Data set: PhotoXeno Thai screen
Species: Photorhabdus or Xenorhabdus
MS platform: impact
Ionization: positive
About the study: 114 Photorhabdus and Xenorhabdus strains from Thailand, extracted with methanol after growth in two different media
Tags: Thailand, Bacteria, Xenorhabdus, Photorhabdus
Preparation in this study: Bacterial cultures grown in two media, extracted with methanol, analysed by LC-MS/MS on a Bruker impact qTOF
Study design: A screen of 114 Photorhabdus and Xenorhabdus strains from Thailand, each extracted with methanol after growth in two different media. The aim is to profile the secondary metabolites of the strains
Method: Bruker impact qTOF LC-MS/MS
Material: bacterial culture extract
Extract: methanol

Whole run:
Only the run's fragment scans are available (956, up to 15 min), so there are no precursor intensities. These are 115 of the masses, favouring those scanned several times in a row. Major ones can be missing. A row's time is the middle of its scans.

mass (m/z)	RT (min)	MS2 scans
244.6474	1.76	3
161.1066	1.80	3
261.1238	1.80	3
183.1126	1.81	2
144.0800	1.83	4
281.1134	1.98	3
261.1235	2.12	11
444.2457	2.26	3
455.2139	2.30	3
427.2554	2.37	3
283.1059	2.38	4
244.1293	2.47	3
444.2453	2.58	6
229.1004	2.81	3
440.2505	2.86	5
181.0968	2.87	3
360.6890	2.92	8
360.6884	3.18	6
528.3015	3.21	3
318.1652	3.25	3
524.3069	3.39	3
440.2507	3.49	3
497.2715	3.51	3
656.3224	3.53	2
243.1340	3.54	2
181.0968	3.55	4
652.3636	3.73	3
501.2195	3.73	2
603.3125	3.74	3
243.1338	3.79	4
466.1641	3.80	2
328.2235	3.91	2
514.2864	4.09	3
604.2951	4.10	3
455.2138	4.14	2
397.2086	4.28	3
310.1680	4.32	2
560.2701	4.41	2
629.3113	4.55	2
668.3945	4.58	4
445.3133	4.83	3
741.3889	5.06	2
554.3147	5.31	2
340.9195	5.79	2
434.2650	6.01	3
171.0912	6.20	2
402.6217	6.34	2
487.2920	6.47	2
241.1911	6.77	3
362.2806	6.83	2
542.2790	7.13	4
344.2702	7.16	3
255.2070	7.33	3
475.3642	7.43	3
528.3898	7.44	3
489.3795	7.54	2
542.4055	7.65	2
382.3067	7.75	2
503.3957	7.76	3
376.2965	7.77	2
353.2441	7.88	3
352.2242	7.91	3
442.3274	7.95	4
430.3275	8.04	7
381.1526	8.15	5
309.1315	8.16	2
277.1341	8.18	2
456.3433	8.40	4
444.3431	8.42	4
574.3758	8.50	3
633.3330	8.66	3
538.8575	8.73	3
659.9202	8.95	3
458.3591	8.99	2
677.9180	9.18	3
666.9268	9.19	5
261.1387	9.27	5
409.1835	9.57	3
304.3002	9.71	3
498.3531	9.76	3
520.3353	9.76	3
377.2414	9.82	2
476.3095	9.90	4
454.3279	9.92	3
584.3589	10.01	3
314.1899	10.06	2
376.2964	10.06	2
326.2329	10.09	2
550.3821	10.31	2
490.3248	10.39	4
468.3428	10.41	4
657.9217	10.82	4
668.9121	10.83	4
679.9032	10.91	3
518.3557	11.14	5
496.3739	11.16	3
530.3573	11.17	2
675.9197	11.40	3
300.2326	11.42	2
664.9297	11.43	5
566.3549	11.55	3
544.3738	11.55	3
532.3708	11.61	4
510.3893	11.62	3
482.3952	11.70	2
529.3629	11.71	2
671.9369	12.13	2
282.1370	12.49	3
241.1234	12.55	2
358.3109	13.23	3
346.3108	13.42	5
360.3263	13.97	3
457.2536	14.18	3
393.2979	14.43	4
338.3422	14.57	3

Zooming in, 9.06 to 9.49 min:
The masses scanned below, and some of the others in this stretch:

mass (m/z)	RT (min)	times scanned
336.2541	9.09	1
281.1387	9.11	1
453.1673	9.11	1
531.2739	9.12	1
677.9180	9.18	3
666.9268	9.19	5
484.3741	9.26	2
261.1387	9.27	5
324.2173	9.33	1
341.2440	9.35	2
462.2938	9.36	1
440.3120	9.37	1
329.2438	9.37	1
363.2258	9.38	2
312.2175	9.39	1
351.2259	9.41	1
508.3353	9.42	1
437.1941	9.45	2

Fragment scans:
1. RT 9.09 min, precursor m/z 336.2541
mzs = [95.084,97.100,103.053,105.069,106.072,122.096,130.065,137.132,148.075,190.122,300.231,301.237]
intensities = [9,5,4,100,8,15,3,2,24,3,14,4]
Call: Likely formula C20H33NO3 ([M+H]+, ion C20H34NO3+). Estimated probability 1.00.
Assigned peaks:
  m/z 95.084 C7H11+
  m/z 97.100 C7H13+
  m/z 105.069 C8H9+
  m/z 122.096 C8H12N+
  m/z 148.075 C9H10NO+
  m/z 300.231 C20H30NO+ (2 H2O lost)

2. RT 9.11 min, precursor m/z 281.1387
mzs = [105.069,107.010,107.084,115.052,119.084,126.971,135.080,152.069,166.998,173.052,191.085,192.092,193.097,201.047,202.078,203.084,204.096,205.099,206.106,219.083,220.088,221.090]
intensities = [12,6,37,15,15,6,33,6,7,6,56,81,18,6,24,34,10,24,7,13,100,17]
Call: Mass differences fit C6H10O4 to 135.080, C6H10O5 to 119.084. By mass alone: 135.080 C9H11O+, 119.084 C9H11+, 105.069 C8H9+. Candidate ion formulas, none certain: C16H17N4O+ 0.40.

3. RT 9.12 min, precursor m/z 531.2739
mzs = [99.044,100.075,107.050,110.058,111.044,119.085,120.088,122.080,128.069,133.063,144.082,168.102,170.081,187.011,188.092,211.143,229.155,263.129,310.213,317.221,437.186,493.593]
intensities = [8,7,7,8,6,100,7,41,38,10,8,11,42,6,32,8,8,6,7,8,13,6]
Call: By mass alone: 122.080 C4H12NO3+, 119.085 C9H11+, 99.044 C5H7O2+.

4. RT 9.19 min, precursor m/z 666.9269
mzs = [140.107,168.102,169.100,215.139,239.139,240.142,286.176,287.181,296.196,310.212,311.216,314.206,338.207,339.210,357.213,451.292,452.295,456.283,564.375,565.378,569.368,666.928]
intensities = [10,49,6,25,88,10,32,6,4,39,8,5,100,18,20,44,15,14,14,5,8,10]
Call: By mass alone: 169.100 C13H13+, 140.107 C8H14NO+.

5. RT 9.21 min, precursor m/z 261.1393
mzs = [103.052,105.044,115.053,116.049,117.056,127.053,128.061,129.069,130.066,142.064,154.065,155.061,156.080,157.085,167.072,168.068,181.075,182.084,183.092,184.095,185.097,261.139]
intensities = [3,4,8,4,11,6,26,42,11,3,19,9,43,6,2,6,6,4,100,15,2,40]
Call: Tentatively 2,5-dibenzylpyrazine, c1ccc(Cc2cnc(Cc3ccccc3)cn2)cc1 or a related isomer (C18H16N2, [M+H]+). Estimated probability 0.58.
Assigned peaks:
  m/z 105.044 C6H5N2+
  m/z 115.053 C9H7+
  m/z 117.056 C8H7N+•
  m/z 127.053 C10H7+
  m/z 128.061 C10H8+•
  m/z 129.069 C10H9+
  m/z 154.065 C11H8N+
  m/z 156.080 C11H10N+
  m/z 181.075 C12H9N2+ (C6H8 lost)
  m/z 183.092 C12H11N2+ (C6H6 lost)
  m/z 261.139 C18H17N2+ (precursor)
Chance of each structure for C18H16N2 [M+H]+:
  2,5-dibenzylpyrazine, c1ccc(Cc2cnc(Cc3ccccc3)cn2)cc1 (0.37)
  4,6-dibenzylpyrimidine, c1ccc(Cc2cc(Cc3ccccc3)ncn2)cc1 (0.04)
  not listed (0.59)

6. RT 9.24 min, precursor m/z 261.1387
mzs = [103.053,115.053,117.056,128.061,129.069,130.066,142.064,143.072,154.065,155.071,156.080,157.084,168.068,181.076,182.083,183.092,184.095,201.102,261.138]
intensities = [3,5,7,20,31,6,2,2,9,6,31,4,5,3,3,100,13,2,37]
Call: Tentatively 2,5-dibenzylpyrazine, c1ccc(Cc2cnc(Cc3ccccc3)cn2)cc1 or a related isomer (C18H16N2, [M+H]+). Estimated probability 0.58.
Assigned peaks:
  m/z 115.053 C9H7+
  m/z 128.061 C10H8+•
  m/z 129.069 C10H9+
  m/z 154.065 C11H8N+
  m/z 156.080 C11H10N+
  m/z 183.092 C12H11N2+ (C6H6 lost)
  m/z 261.138 C18H17N2+ (precursor)
Chance of each structure for C18H16N2 [M+H]+:
  2,5-dibenzylpyrazine, c1ccc(Cc2cnc(Cc3ccccc3)cn2)cc1 (0.37)
  4,6-dibenzylpyrimidine, c1ccc(Cc2cc(Cc3ccccc3)ncn2)cc1 (0.04)
  not listed (0.59)

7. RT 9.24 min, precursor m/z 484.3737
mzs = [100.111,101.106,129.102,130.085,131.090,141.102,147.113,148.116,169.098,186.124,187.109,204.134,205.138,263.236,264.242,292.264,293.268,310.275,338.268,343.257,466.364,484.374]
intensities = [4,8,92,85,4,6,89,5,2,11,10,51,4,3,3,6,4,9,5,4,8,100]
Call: Likely formula C26H49N3O5 ([M+H]+, ion C26H50N3O5+). Estimated probability 0.80.
Assigned peaks:
  m/z 101.106 C5H13N2+
  m/z 130.085 C6H12NO2+
  m/z 141.102 C7H13N2O+
  m/z 147.113 C6H15N2O2+
  m/z 204.134 C8H18N3O3+
  m/z 292.264 C19H34NO+
  m/z 338.268 C20H36NO3+
  m/z 343.257 C18H35N2O4+
  m/z 466.364 C26H48N3O4+ (H2O lost)
  m/z 484.374 C26H50N3O5+ (precursor)

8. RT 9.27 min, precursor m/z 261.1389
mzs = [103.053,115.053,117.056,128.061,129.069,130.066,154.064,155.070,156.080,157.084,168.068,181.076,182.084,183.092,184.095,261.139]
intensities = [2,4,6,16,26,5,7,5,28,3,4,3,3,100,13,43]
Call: Tentatively 2,5-dibenzylpyrazine, c1ccc(Cc2cnc(Cc3ccccc3)cn2)cc1 or a related isomer (C18H16N2, [M+H]+). Estimated probability 0.58.
Assigned peaks:
  m/z 115.053 C9H7+
  m/z 128.061 C10H8+•
  m/z 129.069 C10H9+
  m/z 154.064 C11H8N+
  m/z 156.080 C11H10N+
  m/z 183.092 C12H11N2+ (C6H6 lost)
  m/z 261.139 C18H17N2+ (precursor)
Chance of each structure for C18H16N2 [M+H]+:
  2,5-dibenzylpyrazine, c1ccc(Cc2cnc(Cc3ccccc3)cn2)cc1 (0.37)
  4,6-dibenzylpyrimidine, c1ccc(Cc2cc(Cc3ccccc3)ncn2)cc1 (0.04)
  not listed (0.59)

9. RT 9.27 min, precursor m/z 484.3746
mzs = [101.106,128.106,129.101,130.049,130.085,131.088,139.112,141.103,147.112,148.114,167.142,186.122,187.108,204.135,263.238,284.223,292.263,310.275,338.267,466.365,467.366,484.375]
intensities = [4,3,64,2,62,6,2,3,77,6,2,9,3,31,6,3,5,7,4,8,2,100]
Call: Likely formula C26H49N3O5 ([M+H]+, ion C26H50N3O5+). Estimated probability 0.80.
Assigned peaks:
  m/z 101.106 C5H13N2+
  m/z 128.106 C7H14NO+
  m/z 130.085 C6H12NO2+
  m/z 147.112 C6H15N2O2+
  m/z 186.122 C8H16N3O2+
  m/z 292.263 C19H34NO+
  m/z 338.267 C20H36NO3+
  m/z 484.375 C26H50N3O5+ (precursor)

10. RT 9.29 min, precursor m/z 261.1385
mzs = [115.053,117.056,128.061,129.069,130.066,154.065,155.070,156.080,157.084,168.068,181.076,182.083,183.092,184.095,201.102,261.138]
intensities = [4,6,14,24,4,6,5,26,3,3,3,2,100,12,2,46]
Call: Tentatively 2,5-dibenzylpyrazine, c1ccc(Cc2cnc(Cc3ccccc3)cn2)cc1 or a related isomer (C18H16N2, [M+H]+). Estimated probability 0.58.
Assigned peaks:
  m/z 128.061 C10H8+•
  m/z 129.069 C10H9+
  m/z 154.065 C11H8N+
  m/z 156.080 C11H10N+
  m/z 183.092 C12H11N2+ (C6H6 lost)
  m/z 261.138 C18H17N2+ (precursor)
Chance of each structure for C18H16N2 [M+H]+:
  2,5-dibenzylpyrazine, c1ccc(Cc2cnc(Cc3ccccc3)cn2)cc1 (0.37)
  4,6-dibenzylpyrimidine, c1ccc(Cc2cc(Cc3ccccc3)ncn2)cc1 (0.04)
  not listed (0.59)

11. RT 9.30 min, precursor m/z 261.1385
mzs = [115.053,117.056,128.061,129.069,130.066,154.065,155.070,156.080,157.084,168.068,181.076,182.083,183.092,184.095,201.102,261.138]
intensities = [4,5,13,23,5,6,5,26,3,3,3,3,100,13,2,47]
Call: Tentatively 2,5-dibenzylpyrazine, c1ccc(Cc2cnc(Cc3ccccc3)cn2)cc1 or a related isomer (C18H16N2, [M+H]+). Estimated probability 0.58.
Assigned peaks:
  m/z 128.061 C10H8+•
  m/z 129.069 C10H9+
  m/z 154.065 C11H8N+
  m/z 156.080 C11H10N+
  m/z 183.092 C12H11N2+ (C6H6 lost)
  m/z 261.138 C18H17N2+ (precursor)
Chance of each structure for C18H16N2 [M+H]+:
  2,5-dibenzylpyrazine, c1ccc(Cc2cnc(Cc3ccccc3)cn2)cc1 (0.37)
  4,6-dibenzylpyrimidine, c1ccc(Cc2cc(Cc3ccccc3)ncn2)cc1 (0.04)
  not listed (0.59)

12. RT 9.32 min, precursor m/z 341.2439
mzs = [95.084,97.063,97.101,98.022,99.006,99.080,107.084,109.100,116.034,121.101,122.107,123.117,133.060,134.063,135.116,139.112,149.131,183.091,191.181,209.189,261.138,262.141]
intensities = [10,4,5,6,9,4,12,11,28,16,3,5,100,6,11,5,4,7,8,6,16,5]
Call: Tentatively the lipid FA 14:1 amide of asparagine (C18H32N2O4, [M+H]+). Estimated probability 0.57.
Assigned peaks:
  m/z 95.084 C7H11+
  m/z 97.063 C6H9O+
  m/z 97.101 C7H13+
  m/z 98.022 C4H4NO2+
  m/z 99.006 C4H3O3+
  m/z 99.080 C6H11O+
  m/z 107.084 C8H11+
  m/z 109.100 C8H13+
  m/z 116.034 C4H6NO3+
  m/z 121.101 C9H13+
  m/z 123.117 C9H15+
  m/z 133.060 C4H9N2O3+
  m/z 135.116 C10H15+
  m/z 183.091 C12H11N2+
  m/z 209.189 C14H25O+

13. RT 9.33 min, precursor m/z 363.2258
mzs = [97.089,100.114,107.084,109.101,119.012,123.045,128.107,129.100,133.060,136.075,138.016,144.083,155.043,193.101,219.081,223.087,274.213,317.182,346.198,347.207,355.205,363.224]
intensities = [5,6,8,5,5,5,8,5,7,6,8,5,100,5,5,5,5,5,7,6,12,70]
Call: Elutes with scan 12, and together they fit one molecule, C18H32N2O4, as [M+H]+ there and [M+Na]+ here. The ion is then C18H32N2NaO4+.
Assigned peaks:
  m/z 107.084 C8H11+
  m/z 109.101 C8H13+
  m/z 128.107 C7H14NO+
  m/z 133.060 C4H9N2O3+
  m/z 136.075 C8H10NO+
  m/z 138.016 C4H5NNaO3+
  m/z 155.043 C6H7N2O3+
  m/z 193.101 C15H13+
  m/z 317.182 C16H26N2NaO3+ (C2H6O lost)
  m/z 346.198 C18H29NNaO4+ (NH3 lost)
  m/z 363.224 C18H32N2NaO4+ (precursor)

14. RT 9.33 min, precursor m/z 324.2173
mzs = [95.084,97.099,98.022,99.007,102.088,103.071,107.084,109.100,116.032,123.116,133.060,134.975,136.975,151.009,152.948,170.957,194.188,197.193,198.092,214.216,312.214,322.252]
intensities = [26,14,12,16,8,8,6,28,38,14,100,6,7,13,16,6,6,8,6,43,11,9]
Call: Appears at about the same time as scan 12, and the two masses fit one molecule, C18H32N2O4, as [M+H]+ there and [M+H-NH3]+ here. So this ion is probably C18H30NO4+.

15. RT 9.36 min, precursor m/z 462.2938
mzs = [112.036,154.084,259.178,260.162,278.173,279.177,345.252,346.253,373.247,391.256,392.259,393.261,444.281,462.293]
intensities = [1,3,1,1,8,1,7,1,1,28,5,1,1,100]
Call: Likely formula C23H41N3O5 ([M+Na]+, ion C23H41N3NaO5+). This ion alone may not settle the call. Estimated probability 0.93.
Assigned peaks:
  m/z 154.084 C6H13NNaO2+
  m/z 278.173 C16H24NO3+
  m/z 345.252 C21H33N2O2+
  m/z 462.293 C23H41N3NaO5+ (precursor)

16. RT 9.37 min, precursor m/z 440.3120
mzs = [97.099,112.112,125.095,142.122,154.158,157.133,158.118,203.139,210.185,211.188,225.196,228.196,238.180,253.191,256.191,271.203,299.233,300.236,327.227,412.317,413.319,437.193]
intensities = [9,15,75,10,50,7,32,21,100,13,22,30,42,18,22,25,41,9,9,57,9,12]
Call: Elutes with scan 15, and together they fit one molecule, C23H41N3O5, as [M+Na]+ there and [M+H]+ here. That would make the ion C23H42N3O5+.
Assigned peaks:
  m/z 97.099 C7H13+
  m/z 112.112 C7H14N+
  m/z 125.095 C8H13O+
  m/z 142.122 C8H16NO+
  m/z 154.158 C10H20N+
  m/z 157.133 C8H17N2O+
  m/z 158.118 C8H16NO2+
  m/z 203.139 C9H19N2O3+
  m/z 210.185 C13H24NO+
  m/z 225.196 C13H25N2O+
  m/z 228.196 C13H26NO2+
  m/z 253.191 C14H25N2O2+
  m/z 256.191 C14H26NO3+
  m/z 299.233 C21H31O+
  m/z 327.227 C17H31N2O4+
  m/z 412.317 C22H42N3O4+ (CO lost)

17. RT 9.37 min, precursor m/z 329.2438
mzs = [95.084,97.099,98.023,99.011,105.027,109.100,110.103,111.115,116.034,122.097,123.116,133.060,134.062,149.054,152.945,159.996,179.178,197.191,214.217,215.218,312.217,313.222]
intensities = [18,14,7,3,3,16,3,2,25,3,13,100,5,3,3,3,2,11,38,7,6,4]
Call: Likely formula C17H32N2O4 ([M+H]+, ion C17H33N2O4+). Estimated probability 0.97. Likely class: Carboxylic acids and derivatives.
Assigned peaks:
  m/z 95.084 C7H11+
  m/z 98.023 C4H4NO2+
  m/z 109.100 C8H13+
  m/z 116.034 C4H6NO3+
  m/z 123.116 C9H15+
  m/z 133.060 C4H9N2O3+

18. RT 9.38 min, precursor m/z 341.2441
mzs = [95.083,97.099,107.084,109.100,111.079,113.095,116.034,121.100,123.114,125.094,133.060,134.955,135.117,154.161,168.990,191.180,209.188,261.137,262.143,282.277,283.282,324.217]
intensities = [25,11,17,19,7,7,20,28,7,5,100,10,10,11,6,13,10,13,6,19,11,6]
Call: Tentative composition C18H33N2O4+. This ion alone may not settle the call. Estimated probability 0.66.
Assigned peaks:
  m/z 107.084 C8H11+
  m/z 109.100 C8H13+
  m/z 111.079 C7H11O+
  m/z 113.095 C7H13O+
  m/z 116.034 C4H6NO3+
  m/z 121.100 C9H13+
  m/z 133.060 C4H9N2O3+
  m/z 209.188 C14H25O+
  m/z 324.217 C18H30NO4+ (NH3 lost)

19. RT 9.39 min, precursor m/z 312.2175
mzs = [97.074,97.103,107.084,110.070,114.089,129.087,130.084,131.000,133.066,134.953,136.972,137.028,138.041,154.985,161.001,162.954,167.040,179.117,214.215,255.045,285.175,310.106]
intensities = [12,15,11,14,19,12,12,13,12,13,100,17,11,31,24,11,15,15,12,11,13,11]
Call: Elutes with scan 17, and together they fit one molecule, C17H32N2O4, as [M+H]+ there and [M+H-NH3]+ here. That would make the ion C17H30NO4+.

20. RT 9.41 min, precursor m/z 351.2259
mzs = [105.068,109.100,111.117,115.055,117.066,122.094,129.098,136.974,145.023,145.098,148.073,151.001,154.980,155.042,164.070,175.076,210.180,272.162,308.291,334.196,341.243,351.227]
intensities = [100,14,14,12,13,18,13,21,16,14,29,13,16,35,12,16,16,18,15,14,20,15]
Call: Elutes with scan 17, and together they fit one molecule, C17H32N2O4, as [M+H]+ there and [M+Na]+ here. That would make the ion C17H32N2NaO4+.

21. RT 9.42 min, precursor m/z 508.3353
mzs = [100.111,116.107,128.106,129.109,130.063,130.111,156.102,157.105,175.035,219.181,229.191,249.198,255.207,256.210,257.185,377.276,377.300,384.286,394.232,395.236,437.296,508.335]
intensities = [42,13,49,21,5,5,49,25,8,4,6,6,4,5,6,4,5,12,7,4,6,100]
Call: By mass alone: 156.102 C8H14NO2+, 116.107 C6H14NO+, 100.111 C6H14N+.

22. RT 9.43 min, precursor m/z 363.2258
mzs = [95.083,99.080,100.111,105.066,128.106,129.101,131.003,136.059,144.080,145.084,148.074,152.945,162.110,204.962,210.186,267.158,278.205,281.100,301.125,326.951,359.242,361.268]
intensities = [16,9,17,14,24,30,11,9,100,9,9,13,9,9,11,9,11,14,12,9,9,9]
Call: Comes out with scan 12, and together they fit one molecule, C18H32N2O4, as [M+H]+ there and [M+Na]+ here. So this ion is probably C18H32N2NaO4+.
Assigned peaks:
  m/z 99.080 C6H11O+
  m/z 100.111 C6H14N+
  m/z 128.106 C7H14NO+
  m/z 136.059 C4H10NO4+
  m/z 144.080 C10H10N+
  m/z 148.074 C9H10NO+
  m/z 162.110 C7H16NO3+
  m/z 267.158 C15H23O4+ (C3H9N2Na lost)
  m/z 278.205 C15H29NNaO2+ (C3H3NO2 lost)

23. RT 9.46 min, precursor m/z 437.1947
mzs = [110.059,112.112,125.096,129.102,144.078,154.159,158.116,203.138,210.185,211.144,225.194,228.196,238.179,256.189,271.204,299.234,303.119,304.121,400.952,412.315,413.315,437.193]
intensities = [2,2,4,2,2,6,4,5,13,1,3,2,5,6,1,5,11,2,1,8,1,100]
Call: By mass alone: 112.112 C7H14N+.

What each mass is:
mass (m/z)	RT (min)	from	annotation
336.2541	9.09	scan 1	probably C20H33NO3 [M+H]+
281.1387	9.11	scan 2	unlabelled
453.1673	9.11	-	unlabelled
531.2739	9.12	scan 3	unlabelled
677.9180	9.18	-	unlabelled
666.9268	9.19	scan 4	unlabelled
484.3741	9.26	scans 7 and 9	probably C26H49N3O5 [M+H]+
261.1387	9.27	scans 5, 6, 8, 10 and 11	tentatively 2,5-dibenzylpyrazine or an isomer, C18H16N2 [M+H]+
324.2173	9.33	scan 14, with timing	probably [M+H-NH3]+ of the molecule that gives 341.2440 (tentatively FA 14:1 amide of asparagine)
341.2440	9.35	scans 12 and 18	tentatively FA 14:1 amide of asparagine, C18H32N2O4 [M+H]+
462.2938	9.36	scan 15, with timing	probably [M+Na]+ of the molecule that gives 440.3120 (C23H41N3O5)
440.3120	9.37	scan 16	probably C23H41N3O5 [M+H]+
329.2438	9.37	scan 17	probably C17H32N2O4 [M+H]+
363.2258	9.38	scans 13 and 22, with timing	probably [M+Na]+ of the molecule that gives 341.2440 (tentatively FA 14:1 amide of asparagine)
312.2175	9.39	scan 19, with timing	probably [M+H-NH3]+ of the molecule that gives 329.2438 (C17H32N2O4)
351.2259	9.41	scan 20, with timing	probably [M+Na]+ of the molecule that gives 329.2438 (C17H32N2O4)
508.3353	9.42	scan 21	unlabelled
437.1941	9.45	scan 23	unlabelled

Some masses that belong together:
- At 9.35 min, 3 masses probably come from one molecule, tentatively FA 14:1 amide of asparagine (C18H32N2O4): 341.2440 [M+H]+, 363.2258 [M+Na]+ and 324.2173 [M+H-NH3]+.
- At 9.37 min, 2 masses probably come from one molecule, C23H41N3O5: 440.3120 [M+H]+ and 462.2938 [M+Na]+.
- At 9.37 min, 3 masses probably come from one molecule, C17H32N2O4: 329.2438 [M+H]+, 351.2259 [M+Na]+ and 312.2175 [M+H-NH3]+.